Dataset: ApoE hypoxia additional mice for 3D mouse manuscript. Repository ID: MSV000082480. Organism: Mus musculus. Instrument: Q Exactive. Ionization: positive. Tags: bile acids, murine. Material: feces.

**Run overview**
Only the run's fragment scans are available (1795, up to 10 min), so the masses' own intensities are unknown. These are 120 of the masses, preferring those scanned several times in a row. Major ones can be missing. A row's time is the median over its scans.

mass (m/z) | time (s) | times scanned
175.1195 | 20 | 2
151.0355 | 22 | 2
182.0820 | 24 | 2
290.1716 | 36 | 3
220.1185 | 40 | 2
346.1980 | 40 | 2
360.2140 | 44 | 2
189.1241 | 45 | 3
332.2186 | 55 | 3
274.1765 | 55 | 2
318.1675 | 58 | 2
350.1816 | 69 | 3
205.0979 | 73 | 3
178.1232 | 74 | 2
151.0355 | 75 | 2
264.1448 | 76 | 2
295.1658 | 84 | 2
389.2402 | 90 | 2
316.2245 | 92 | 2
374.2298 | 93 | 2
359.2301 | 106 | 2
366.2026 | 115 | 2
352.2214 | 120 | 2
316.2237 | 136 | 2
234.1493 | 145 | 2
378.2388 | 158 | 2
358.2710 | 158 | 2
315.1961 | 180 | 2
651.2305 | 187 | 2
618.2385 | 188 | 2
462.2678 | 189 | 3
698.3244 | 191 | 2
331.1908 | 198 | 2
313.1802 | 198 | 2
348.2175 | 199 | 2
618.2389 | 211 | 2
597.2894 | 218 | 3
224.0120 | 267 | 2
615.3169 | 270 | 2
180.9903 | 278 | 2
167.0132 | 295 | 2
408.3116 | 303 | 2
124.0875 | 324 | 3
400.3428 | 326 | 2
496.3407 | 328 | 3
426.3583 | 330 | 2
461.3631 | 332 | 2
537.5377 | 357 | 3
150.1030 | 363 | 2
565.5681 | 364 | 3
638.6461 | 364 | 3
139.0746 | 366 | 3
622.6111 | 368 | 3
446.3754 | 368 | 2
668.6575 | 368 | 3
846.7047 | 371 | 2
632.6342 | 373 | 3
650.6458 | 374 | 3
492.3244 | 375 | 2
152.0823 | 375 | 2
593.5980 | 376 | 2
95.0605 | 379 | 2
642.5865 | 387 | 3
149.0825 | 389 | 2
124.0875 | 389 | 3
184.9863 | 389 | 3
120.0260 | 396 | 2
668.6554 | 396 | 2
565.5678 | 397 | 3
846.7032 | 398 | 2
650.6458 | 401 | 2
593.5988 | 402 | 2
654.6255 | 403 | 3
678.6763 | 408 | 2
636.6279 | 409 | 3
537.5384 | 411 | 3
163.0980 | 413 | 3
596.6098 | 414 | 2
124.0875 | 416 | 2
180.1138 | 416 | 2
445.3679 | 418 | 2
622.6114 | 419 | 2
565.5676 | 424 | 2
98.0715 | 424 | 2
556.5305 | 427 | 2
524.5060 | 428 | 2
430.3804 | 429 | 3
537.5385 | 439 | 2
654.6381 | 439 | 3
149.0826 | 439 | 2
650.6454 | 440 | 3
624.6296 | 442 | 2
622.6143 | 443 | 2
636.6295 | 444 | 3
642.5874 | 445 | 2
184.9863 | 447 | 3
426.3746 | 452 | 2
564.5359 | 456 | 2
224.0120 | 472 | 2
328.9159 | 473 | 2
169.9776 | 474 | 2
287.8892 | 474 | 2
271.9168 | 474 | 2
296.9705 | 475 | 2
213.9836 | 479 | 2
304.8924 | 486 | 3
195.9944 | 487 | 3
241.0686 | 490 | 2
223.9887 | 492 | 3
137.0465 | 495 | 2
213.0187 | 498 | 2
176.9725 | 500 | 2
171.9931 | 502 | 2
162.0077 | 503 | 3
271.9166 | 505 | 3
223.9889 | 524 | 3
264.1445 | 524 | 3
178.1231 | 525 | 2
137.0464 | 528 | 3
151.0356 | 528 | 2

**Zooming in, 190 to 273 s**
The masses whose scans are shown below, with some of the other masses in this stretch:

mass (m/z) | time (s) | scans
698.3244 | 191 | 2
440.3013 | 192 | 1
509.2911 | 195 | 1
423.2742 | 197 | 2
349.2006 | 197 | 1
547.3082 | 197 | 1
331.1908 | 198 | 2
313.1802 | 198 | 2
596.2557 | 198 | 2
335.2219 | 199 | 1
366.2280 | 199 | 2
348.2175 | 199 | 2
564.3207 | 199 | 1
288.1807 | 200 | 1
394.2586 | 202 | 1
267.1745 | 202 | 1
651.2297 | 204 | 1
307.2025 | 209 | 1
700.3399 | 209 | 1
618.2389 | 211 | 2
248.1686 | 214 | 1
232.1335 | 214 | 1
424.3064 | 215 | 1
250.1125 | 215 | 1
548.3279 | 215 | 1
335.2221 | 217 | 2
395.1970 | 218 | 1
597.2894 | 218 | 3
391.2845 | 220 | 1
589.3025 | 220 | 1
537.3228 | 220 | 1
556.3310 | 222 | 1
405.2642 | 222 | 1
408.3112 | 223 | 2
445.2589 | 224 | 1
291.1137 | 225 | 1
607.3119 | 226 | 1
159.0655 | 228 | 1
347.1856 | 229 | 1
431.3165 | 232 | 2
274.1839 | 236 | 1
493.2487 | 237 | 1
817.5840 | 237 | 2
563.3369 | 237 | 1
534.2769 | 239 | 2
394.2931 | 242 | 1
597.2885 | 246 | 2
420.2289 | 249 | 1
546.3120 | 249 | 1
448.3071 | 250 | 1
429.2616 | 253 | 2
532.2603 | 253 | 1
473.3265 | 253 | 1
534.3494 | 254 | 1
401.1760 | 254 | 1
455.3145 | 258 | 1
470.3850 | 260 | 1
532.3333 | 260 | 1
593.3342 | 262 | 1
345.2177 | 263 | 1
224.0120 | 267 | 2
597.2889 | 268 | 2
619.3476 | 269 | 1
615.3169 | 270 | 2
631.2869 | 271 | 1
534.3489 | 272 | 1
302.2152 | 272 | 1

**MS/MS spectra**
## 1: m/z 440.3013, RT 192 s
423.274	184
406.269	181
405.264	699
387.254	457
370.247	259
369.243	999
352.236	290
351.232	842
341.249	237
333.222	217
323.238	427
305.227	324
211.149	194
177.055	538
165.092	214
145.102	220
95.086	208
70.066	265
The ion is C24H42NO6+. Estimated probability 1.00.
Fragment ions:
423.274 = C24H39O6+ (loss of NH3)
405.264 = C24H37O5+ (loss of H2O + NH3)
387.254 = C24H35O4+ (loss of 2 H2O + NH3)
369.243 = C24H33O3+
351.232 = C24H31O2+
341.249 = C23H33O2+
323.238 = C23H31O+
305.227 = C23H29+
211.149 = C16H19+
177.055 = C10H9O3+
165.092 = C10H13O2+
145.102 = C11H13+
95.086 = C7H11+

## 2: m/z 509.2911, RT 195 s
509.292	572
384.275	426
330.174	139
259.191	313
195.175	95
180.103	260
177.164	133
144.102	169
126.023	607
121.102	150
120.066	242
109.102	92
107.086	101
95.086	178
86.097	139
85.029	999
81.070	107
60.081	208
Ion C23H45N2O8S+, likely [M+H]+ of C23H44N2O8S; structure open. Estimated probability 0.94.
Possible structures for C23H44N2O8S [M+H]+ (probability):
C[N+](C)(C)CC(CC(=O)[O-])OC(=O)CCCCCCCCCCCCC(=O)NCCS(=O)(=O)O (in silico), p=0.22
other, p=0.78
Fragment ions:
509.292 = C23H45N2O8S+ (precursor)
384.275 = C21H38NO5+
330.174 = C16H28NO4S+
259.191 = C14H27O4+
195.175 = C13H23O+
180.103 = C10H14NO2+
177.164 = C13H21+
144.102 = C7H14NO2+
126.023 = C2H8NO3S+
121.102 = C9H13+
120.066 = C4H10NO3+
109.102 = C8H13+
107.086 = C8H11+
95.086 = C7H11+
86.097 = C5H12N+
85.029 = C4H5O2+
81.070 = C6H9+
60.081 = C3H10N+

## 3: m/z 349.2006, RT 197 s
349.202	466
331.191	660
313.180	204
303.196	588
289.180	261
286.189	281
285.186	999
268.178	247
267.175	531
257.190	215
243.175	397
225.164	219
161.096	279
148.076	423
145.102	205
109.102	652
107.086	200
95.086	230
Ion C20H29O5+, likely [M+H]+ of C20H28O5; structure open. Estimated probability 0.97.
Possible structures for C20H28O5 [M+H]+ (probability):
Gibberellin A53, C=C1CC23CC1(O)CCC2C1(C)CCCC(C)(C(=O)O)C1C3C(=O)O, p=0.08
C=C1CC(=O)C2C(C)(C(=O)O)CCCC2(C)C1CCC(C)=CC(=O)O, p=0.03
other, p=0.89
Fragment ions:
349.202 = C20H29O5+ (precursor)
331.191 = C20H27O4+ (loss of H2O)
313.180 = C20H25O3+ (loss of 2 H2O)
303.196 = C19H27O3+ (loss of CH2O2)
289.180 = C18H25O3+ (loss of C2H4O2)
285.186 = C19H25O2+ (loss of CH2O2 + H2O)
267.175 = C19H23O+
257.190 = C18H25O+ (loss of C2H4O4)
243.175 = C17H23O+
225.164 = C17H21+
161.096 = C11H13O+
145.102 = C11H13+
109.102 = C8H13+
107.086 = C8H11+
95.086 = C7H11+

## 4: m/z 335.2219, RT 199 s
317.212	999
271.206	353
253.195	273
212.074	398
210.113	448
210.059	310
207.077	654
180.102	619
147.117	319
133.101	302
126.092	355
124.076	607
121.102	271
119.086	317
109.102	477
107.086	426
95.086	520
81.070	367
The ion is C20H31O4+. Estimated probability 1.00.
Fragment ions:
317.212 = C20H29O3+ (loss of H2O)
271.206 = C19H27O+ (loss of CH2O2 + H2O)
253.195 = C19H25+
147.117 = C11H15+
133.101 = C10H13+
121.102 = C9H13+
119.086 = C9H11+
109.102 = C8H13+
107.086 = C8H11+
95.086 = C7H11+
81.070 = C6H9+

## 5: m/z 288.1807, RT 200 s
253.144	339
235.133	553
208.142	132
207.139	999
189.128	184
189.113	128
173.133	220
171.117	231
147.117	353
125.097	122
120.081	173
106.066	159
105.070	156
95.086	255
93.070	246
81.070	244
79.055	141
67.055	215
The ion is C14H26NO5+. Estimated probability 1.00.
Fragment ions:
253.144 = C14H21O4+ (loss of H2O + NH3)
235.133 = C14H19O3+ (loss of 2 H2O + NH3)
207.139 = C13H19O2+
189.128 = C13H17O+
189.113 = C9H17O4+ (loss of C5H9NO)
173.133 = C13H17+
171.117 = C13H15+
147.117 = C11H15+
125.097 = C8H13O+
105.070 = C8H9+
95.086 = C7H11+
93.070 = C7H9+
81.070 = C6H9+
79.055 = C6H7+
67.055 = C5H7+

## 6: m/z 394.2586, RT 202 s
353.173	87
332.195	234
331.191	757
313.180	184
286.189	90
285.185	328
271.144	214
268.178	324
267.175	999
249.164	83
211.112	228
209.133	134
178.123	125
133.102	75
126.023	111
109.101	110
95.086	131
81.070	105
The ion is C22H36NO5+. Estimated probability 0.99.
Fragment ions:
331.191 = C20H27O4+
313.180 = C20H25O3+
285.185 = C19H25O2+
267.175 = C19H23O+
249.164 = C19H21+
211.112 = C15H15O+
209.133 = C16H17+
178.123 = C11H16NO+
133.102 = C10H13+
109.101 = C8H13+
95.086 = C7H11+
81.070 = C6H9+

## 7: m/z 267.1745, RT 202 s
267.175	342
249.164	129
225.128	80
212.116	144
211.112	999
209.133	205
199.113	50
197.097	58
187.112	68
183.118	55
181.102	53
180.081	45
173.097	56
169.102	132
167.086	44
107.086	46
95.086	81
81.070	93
The ion is C19H23O+. Estimated probability 0.99.
Fragment ions:
267.175 = C19H23O+ (precursor)
249.164 = C19H21+ (loss of H2O)
225.128 = C16H17O+ (loss of C3H6)
211.112 = C15H15O+ (loss of C4H8)
209.133 = C16H17+ (loss of C3H6O)
199.113 = C14H15O+ (loss of C5H8)
197.097 = C14H13O+ (loss of C5H10)
187.112 = C13H15O+ (loss of C6H8)
183.118 = C14H15+ (loss of C5H8O)
181.102 = C14H13+ (loss of C5H10O)
173.097 = C12H13O+ (loss of C7H10)
169.102 = C13H13+ (loss of C6H10O)
167.086 = C13H11+
107.086 = C8H11+
95.086 = C7H11+
81.070 = C6H9+

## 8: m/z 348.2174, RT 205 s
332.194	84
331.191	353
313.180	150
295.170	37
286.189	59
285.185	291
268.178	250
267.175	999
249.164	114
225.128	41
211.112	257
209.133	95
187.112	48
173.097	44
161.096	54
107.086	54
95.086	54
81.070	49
Ion C20H30NO4+, likely [M+NH4]+ of C20H26O4; structure open. Estimated probability 0.96.
Possible structures for C20H26O4 [M+NH4]+ (probability):
15-Hydroxy-7-oxodehydroabietic acid, CC(C)(O)c1ccc2c(c1)C(=O)CC1C(C)(C(=O)O)CCCC21C, p=0.12
C=C1C(=O)C23CCC4C(C)(C(=O)O)CCCC4(C)C2=CCC1(O)C3, p=0.05
C=C1C(=O)C23CCC4C5(C)CCCC4(OC5=O)C2(C)CCC1(O)C3, p=0.04
other, p=0.79
Fragment ions:
331.191 = C20H27O4+ (loss of NH3)
313.180 = C20H25O3+ (loss of H2O + NH3)
285.185 = C19H25O2+ (loss of CH5NO2)
267.175 = C19H23O+
249.164 = C19H21+
187.112 = C13H15O+
173.097 = C12H13O+
161.096 = C11H13O+
107.086 = C8H11+
95.086 = C7H11+
81.070 = C6H9+

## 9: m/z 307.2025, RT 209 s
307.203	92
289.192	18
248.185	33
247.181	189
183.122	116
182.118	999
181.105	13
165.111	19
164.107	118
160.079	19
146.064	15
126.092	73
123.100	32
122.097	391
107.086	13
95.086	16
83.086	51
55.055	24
Ion formula probably C17H27N2O3+. Estimated probability 0.51.
Fragment ions:
307.203 = C17H27N2O3+ (precursor)
247.181 = C15H23N2O+ (loss of C2H4O2)
182.118 = C10H16NO2+
164.107 = C10H14NO+
126.092 = C7H12NO+
122.097 = C8H12N+
83.086 = C6H11+

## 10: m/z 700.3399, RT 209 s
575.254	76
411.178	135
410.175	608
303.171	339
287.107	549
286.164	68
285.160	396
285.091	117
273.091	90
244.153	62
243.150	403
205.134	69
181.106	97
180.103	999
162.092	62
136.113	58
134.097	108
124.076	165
Ion C35H50N5O8S+, likely [M+H]+ of C35H49N5O8S; structure open. Estimated probability 0.93.
Possible structures for C35H49N5O8S [M+H]+ (probability):
CCC1=C(C)C(Cc2[nH]c(Cc3[nH]c(CC4NC(=O)C(C)=C4CC)c(C)c3CCC(=O)O)c(CCC(=O)NCCS(=O)(=O)O)c2C)NC1=O (in silico), p=0.06
CCC1=C(C)C(Cc2[nH]c(Cc3[nH]c(CC4NC(=O)C(C)=C4CC)c(C)c3CCC(=O)NCCS(=O)(=O)O)c(CCC(=O)O)c2C)NC1=O (in silico), p=0.05
other, p=0.89
Fragment ions:
575.254 = C28H39N4O7S+
410.175 = C19H28N3O5S+
303.171 = C17H23N2O3+
243.150 = C15H19N2O+
205.134 = C12H17N2O+
180.103 = C10H14NO2+
162.092 = C10H12NO+
136.113 = C9H14N+
134.097 = C9H12N+
124.076 = C7H10NO+

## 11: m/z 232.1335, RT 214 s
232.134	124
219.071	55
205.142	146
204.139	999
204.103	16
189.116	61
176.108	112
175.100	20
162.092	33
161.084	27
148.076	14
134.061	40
The ion is C14H18NO2+. Estimated probability 1.00.
Fragment ions:
232.134 = C14H18NO2+ (precursor)
204.139 = C13H18NO+ (loss of CO)
176.108 = C11H14NO+ (loss of C3H4O)

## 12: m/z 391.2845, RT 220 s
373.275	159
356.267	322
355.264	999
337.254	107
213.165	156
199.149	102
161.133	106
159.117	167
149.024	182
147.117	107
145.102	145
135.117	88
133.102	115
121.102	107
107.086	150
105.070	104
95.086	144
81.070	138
[M+H-H2O]+ of C24H40O5; probably cholic acid, CC(CCC(=O)O)C1CCC2C3C(O)CC4CC(O)CCC4(C)C3CC(O)C12C or a near isomer. Estimated probability 0.74. Likely class: Steroids and steroid derivatives.
Possible structures (probability):
cholic acid, CC(CCC(=O)O)C1CCC2C3C(O)CC4CC(O)CCC4(C)C3CC(O)C12C as [M+H-H2O]+, p=0.35
CC(CCC(=O)O)C1CCC2C3CCC4CC(O)CCC4(C)C34OC4CC12C as [M+H]+, p=0.04
3beta-Hydroxy-11-oxo-5beta-cholan-24-oic Acid, CC(CCC(=O)O)C1CCC2C3CCC4CC(O)CCC4(C)C3C(=O)CC12C as [M+H]+, p=0.04
CC(CCC(=O)O)C1CCC2C3C(O)CC4CC(O)CCC4(C)C3C(O)CC12C as [M+H-H2O]+, p=0.04
3alpha,12alpha,15alpha-Trihydroxy-5beta-cholan-24-oic Acid, CC(CCC(=O)O)C1CC(O)C2C3CCC4CC(O)CCC4(C)C3CC(O)C12C as [M+H-H2O]+, p=0.04
other, p=0.49
Fragment ions:
373.275 = C24H37O3+ (loss of H2O)
355.264 = C24H35O2+ (loss of 2 H2O)
337.254 = C24H33O+ (loss of 3 H2O)
213.165 = C16H21+
199.149 = C15H19+
161.133 = C12H17+
159.117 = C12H15+
149.024 = C8H5O3+
147.117 = C11H15+
145.102 = C11H13+
135.117 = C10H15+
133.102 = C10H13+
121.102 = C9H13+
107.086 = C8H11+
105.070 = C8H9+
95.086 = C7H11+
81.070 = C6H9+

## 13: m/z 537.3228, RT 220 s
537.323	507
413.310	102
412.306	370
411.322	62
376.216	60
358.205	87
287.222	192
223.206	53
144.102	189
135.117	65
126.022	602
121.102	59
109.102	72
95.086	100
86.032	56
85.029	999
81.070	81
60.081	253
Ion C25H49N2O8S+, likely [M+H]+ of C25H48N2O8S; structure open. Estimated probability 0.98.
Possible structures for C25H48N2O8S [M+H]+ (probability):
C[N+](C)(C)CC(CC(=O)[O-])OC(=O)CCCCCCCCCCCCCCC(=O)NCCS(=O)(=O)O (in silico), p=0.21
other, p=0.79
Fragment ions:
537.323 = C25H49N2O8S+ (precursor)
412.306 = C23H42NO5+
411.322 = C23H43N2O4+
376.216 = C18H34NO5S+
358.205 = C18H32NO4S+
287.222 = C16H31O4+
223.206 = C15H27O+
144.102 = C7H14NO2+
135.117 = C10H15+
126.022 = C2H8NO3S+
121.102 = C9H13+
109.102 = C8H13+
95.086 = C7H11+
85.029 = C4H5O2+
81.070 = C6H9+
60.081 = C3H10N+

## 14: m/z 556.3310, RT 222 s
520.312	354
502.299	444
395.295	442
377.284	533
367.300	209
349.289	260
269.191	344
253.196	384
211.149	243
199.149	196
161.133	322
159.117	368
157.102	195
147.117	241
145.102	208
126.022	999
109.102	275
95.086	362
Ion C29H50NO7S+, likely [M+H]+ of C29H49NO7S; structure open. Estimated probability 0.85.
Fragment ions:
520.312 = C29H46NO5S+ (loss of 2 H2O)
502.299 = C29H44NO4S+ (loss of 3 H2O)
395.295 = C27H39O2+
377.284 = C27H37O+
367.300 = C26H39O+
349.289 = C26H37+
269.191 = C19H25O+
253.196 = C19H25+
211.149 = C16H19+
199.149 = C15H19+
161.133 = C12H17+
159.117 = C12H15+
157.102 = C12H13+
147.117 = C11H15+
145.102 = C11H13+
126.022 = C2H8NO3S+
109.102 = C8H13+
95.086 = C7H11+

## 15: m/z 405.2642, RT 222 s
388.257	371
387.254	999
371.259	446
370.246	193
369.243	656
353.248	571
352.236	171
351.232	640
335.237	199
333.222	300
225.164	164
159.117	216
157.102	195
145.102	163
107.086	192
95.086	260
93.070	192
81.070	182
The ion is C24H37O5+. Estimated probability 1.00. Likely class: Steroids and steroid derivatives. May be an in-source fragment.
Fragment ions:
387.254 = C24H35O4+ (loss of H2O)
369.243 = C24H33O3+ (loss of 2 H2O)
351.232 = C24H31O2+ (loss of 3 H2O)
333.222 = C24H29O+
225.164 = C17H21+
159.117 = C12H15+
157.102 = C12H13+
145.102 = C11H13+
107.086 = C8H11+
95.086 = C7H11+
93.070 = C7H9+
81.070 = C6H9+

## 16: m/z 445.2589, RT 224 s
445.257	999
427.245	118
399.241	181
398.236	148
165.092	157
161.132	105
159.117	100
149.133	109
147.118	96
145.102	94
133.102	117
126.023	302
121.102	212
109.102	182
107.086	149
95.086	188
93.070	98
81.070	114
Fragments with one fitting formula: 161.132 C12H17+, 159.117 C12H15+, 149.133 C11H17+, 147.118 C11H15+, 145.102 C11H13+, 133.102 C10H13+, 121.102 C9H13+, 109.102 C8H13+, 107.086 C8H11+, 95.086 C7H11+, 93.070 C7H9+, 81.070 C6H9+. Formula: undetermined. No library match.

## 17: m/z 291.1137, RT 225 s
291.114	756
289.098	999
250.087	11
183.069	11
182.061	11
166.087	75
Ranked ion formulas (unconfirmed): C18H15N2O2+ 0.88. Top candidate: [M+H]+ of C18H14N2O2. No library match.

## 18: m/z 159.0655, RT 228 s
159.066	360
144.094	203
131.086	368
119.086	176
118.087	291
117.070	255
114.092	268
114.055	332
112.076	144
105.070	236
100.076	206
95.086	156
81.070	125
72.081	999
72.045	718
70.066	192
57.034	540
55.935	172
Fragments with one fitting formula: 114.055 C5H8NO2+, 105.070 C8H9+, 81.070 C6H9+, 57.034 C3H5O+. Formula: undetermined. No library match.

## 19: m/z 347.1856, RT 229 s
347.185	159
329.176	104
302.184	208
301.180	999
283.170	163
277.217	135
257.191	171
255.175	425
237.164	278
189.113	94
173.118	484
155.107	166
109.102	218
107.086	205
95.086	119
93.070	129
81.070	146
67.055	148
The ion is C20H27O5+. Estimated probability 1.00.
Fragment ions:
347.185 = C20H27O5+ (precursor)
329.176 = C20H25O4+ (loss of H2O)
301.180 = C19H25O3+ (loss of CH2O2)
283.170 = C19H23O2+ (loss of CH2O2 + H2O)
257.191 = C18H25O+ (loss of C2H2O4)
255.175 = C18H23O+ (loss of C2H4O4)
237.164 = C18H21+
189.113 = C9H17O4+
173.118 = C9H17O3+
155.107 = C9H15O2+
109.102 = C8H13+
107.086 = C8H11+
95.086 = C7H11+
93.070 = C7H9+
81.070 = C6H9+
67.055 = C5H7+

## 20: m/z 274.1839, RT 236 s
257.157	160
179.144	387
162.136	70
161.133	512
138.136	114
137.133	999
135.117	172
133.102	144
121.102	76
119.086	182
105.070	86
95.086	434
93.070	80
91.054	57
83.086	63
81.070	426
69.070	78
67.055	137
The ion is C14H28NO2S+. Estimated probability 0.96.
Fragment ions:
257.157 = C14H25O2S+ (loss of NH3)
179.144 = C12H19O+
161.133 = C12H17+
137.133 = C10H17+
135.117 = C10H15+
133.102 = C10H13+
121.102 = C9H13+
119.086 = C9H11+
105.070 = C8H9+
95.086 = C7H11+
93.070 = C7H9+
91.054 = C7H7+
83.086 = C6H11+
81.070 = C6H9+
69.070 = C5H9+
67.055 = C5H7+

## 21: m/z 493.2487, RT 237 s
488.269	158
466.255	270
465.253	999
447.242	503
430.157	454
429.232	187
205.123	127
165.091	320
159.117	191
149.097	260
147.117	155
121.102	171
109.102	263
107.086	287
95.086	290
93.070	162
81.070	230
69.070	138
Losses from the precursor: CH2O2 + H2O to 429.232. Fragments with one fitting formula: 159.117 C12H15+, 149.097 C10H13O+, 147.117 C11H15+, 121.102 C9H13+, 109.102 C8H13+, 107.086 C8H11+, 95.086 C7H11+, 93.070 C7H9+, 81.070 C6H9+, 69.070 C5H9+. Formula: undetermined. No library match.

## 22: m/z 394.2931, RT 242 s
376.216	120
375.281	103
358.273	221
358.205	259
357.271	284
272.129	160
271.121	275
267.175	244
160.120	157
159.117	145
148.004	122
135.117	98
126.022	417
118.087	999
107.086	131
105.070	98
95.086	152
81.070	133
Losses from the precursor: 2 H2O to 358.273. Fragments with one fitting formula: 159.117 C12H15+, 135.117 C10H15+, 118.087 C5H12NO2+, 107.086 C8H11+, 105.070 C8H9+, 95.086 C7H11+, 81.070 C6H9+. Formula: undetermined. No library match.

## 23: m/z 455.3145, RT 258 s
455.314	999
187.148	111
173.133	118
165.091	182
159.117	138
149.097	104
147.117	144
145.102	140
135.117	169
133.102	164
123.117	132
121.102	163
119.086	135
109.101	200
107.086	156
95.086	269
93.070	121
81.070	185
[M+H]+ of C29H42O4; a weak lead is 13'-carboxy-alpha-tocotrienol, CC(=CCCC(C)=CCCC1(C)CCc2c(C)c(O)c(C)c(C)c2O1)CCC=C(C)C(=O)O or something close to it. Estimated probability 0.51.
Possible structures for C29H42O4 [M+H]+ (probability):
13'-carboxy-alpha-tocotrienol, CC(=CCCC(C)=CCCC1(C)CCc2c(C)c(O)c(C)c(C)c2O1)CCC=C(C)C(=O)O, p=0.36
CC(=CCCC1(C)CCc2cc(O)c(C)c(C)c2O1)CCC=C(C)CC(C)C=C(C)C(=O)O, p=0.07
other, p=0.57
Fragment ions:
455.314 = C29H43O4+ (precursor)
187.148 = C14H19+
173.133 = C13H17+
165.091 = C10H13O2+
159.117 = C12H15+
149.097 = C10H13O+
147.117 = C11H15+
145.102 = C11H13+
135.117 = C10H15+
133.102 = C10H13+
123.117 = C9H15+
121.102 = C9H13+
119.086 = C9H11+
109.101 = C8H13+
107.086 = C8H11+
95.086 = C7H11+
93.070 = C7H9+
81.070 = C6H9+

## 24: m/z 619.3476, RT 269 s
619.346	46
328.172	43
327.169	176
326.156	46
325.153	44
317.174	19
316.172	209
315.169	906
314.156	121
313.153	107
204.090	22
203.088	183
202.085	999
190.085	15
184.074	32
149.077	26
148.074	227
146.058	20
[M+Na]+ of C33H48N4O6, probably Stercobilinogen, CCC1C(=O)NC(Cc2[nH]c(Cc3[nH]c(CC4NC(=O)C(C)C4CC)c(C)c3CCC(=O)O)c(CCC(=O)O)c2C)C1C. Estimated probability 0.76.
Possible structures for C33H48N4O6 [M+Na]+ (probability):
Stercobilinogen, CCC1C(=O)NC(Cc2[nH]c(Cc3[nH]c(CC4NC(=O)C(C)C4CC)c(C)c3CCC(=O)O)c(CCC(=O)O)c2C)C1C, p=0.76
other, p=0.24
Fragment ions:
619.346 = C33H48N4NaO6+ (precursor)
327.169 = C17H24N2NaO3+
326.156 = C23H20NO+
315.169 = C16H24N2NaO3+
314.156 = C22H20NO+
202.085 = C10H13NNaO2+
148.074 = C7H11NNaO+

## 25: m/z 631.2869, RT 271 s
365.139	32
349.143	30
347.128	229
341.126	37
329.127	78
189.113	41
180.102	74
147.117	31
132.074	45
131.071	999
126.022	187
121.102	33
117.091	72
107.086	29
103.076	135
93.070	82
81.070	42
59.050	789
Fragments with one fitting formula: 131.071 C6H11O3+, 117.091 C6H13O2+, 103.076 C5H11O2+, 93.070 C7H9+, 59.050 C3H7O+. Ranked ion formulas (unconfirmed): C32H43N2O11+ 0.12. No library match.

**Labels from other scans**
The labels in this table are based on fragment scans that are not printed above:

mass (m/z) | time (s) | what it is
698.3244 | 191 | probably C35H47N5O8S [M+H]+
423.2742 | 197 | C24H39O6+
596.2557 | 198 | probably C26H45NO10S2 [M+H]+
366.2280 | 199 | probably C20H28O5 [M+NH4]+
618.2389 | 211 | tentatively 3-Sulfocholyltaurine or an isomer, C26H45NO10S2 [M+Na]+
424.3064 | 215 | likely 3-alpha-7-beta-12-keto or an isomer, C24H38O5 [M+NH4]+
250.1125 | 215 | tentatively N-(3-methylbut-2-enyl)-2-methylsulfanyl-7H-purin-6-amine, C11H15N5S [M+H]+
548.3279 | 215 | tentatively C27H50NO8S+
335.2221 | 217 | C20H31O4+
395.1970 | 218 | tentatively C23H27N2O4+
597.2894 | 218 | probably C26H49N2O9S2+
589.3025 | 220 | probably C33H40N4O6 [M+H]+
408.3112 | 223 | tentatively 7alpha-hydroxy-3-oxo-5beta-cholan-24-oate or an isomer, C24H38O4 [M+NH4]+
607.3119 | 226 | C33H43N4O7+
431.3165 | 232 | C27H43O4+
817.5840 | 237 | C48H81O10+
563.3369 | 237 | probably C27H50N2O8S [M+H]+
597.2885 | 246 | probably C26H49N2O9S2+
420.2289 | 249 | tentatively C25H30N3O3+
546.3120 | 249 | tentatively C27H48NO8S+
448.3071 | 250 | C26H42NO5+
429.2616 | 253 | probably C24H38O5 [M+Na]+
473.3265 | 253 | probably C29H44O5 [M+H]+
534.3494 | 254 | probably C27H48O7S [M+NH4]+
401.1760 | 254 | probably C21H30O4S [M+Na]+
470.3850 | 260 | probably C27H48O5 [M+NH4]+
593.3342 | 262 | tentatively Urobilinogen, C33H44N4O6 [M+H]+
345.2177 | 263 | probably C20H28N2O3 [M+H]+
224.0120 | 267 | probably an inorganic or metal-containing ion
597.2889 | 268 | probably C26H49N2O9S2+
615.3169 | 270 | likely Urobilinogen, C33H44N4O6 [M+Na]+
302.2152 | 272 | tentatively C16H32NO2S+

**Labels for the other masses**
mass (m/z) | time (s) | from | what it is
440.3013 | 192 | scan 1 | C24H42NO6+
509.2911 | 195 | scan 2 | probably C23H44N2O8S [M+H]+
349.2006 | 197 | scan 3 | probably C20H28O5 [M+H]+
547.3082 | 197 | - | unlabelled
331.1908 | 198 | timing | probably [M+H-H2O]+ of the molecule that gives 349.2006 (C20H28O5)
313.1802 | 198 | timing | probably [M+H-2H2O]+ of the molecule that gives 349.2006 (C20H28O5)
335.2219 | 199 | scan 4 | C20H31O4+
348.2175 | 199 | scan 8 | probably C20H26O4 [M+NH4]+
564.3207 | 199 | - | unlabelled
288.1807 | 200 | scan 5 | C14H26NO5+
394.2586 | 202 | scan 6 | C22H36NO5+
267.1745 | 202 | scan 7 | C19H23O+
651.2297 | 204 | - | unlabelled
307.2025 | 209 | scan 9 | tentatively C17H27N2O3+
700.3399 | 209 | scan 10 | probably C35H49N5O8S [M+H]+
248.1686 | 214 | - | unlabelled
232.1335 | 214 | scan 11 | C14H18NO2+
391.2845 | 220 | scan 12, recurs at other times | likely cholic acid or an isomer, C24H40O5 [M+H-H2O]+ (perhaps background, or a peak's tail)
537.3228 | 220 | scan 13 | probably C25H48N2O8S [M+H]+
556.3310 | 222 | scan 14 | probably C29H49NO7S [M+H]+
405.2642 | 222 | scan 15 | C24H37O5+
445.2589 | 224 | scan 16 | unlabelled
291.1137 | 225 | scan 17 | unlabelled
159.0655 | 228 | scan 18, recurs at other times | unlabelled (perhaps background, or a peak's tail)
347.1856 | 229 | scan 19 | C20H27O5+
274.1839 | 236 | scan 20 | C14H28NO2S+
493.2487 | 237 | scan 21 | unlabelled
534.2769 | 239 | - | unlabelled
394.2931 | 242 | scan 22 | unlabelled
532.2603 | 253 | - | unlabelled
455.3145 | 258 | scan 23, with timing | tentatively 13'-carboxy-alpha-tocotrienol or an isomer, C29H42O4 [M+H]+, though it may just be [M+H-H2O]+ of the molecule that gives 473.3265 (C29H44O5)
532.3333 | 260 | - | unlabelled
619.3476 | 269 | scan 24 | likely Stercobilinogen, C33H48N4O6 [M+Na]+
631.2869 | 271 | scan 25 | unlabelled
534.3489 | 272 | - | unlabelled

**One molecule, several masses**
- At 197 s, 3 masses probably come from one molecule, C20H28O5: 349.2006 [M+H]+, 331.1908 [M+H-H2O]+ and 313.1802 [M+H-2H2O]+.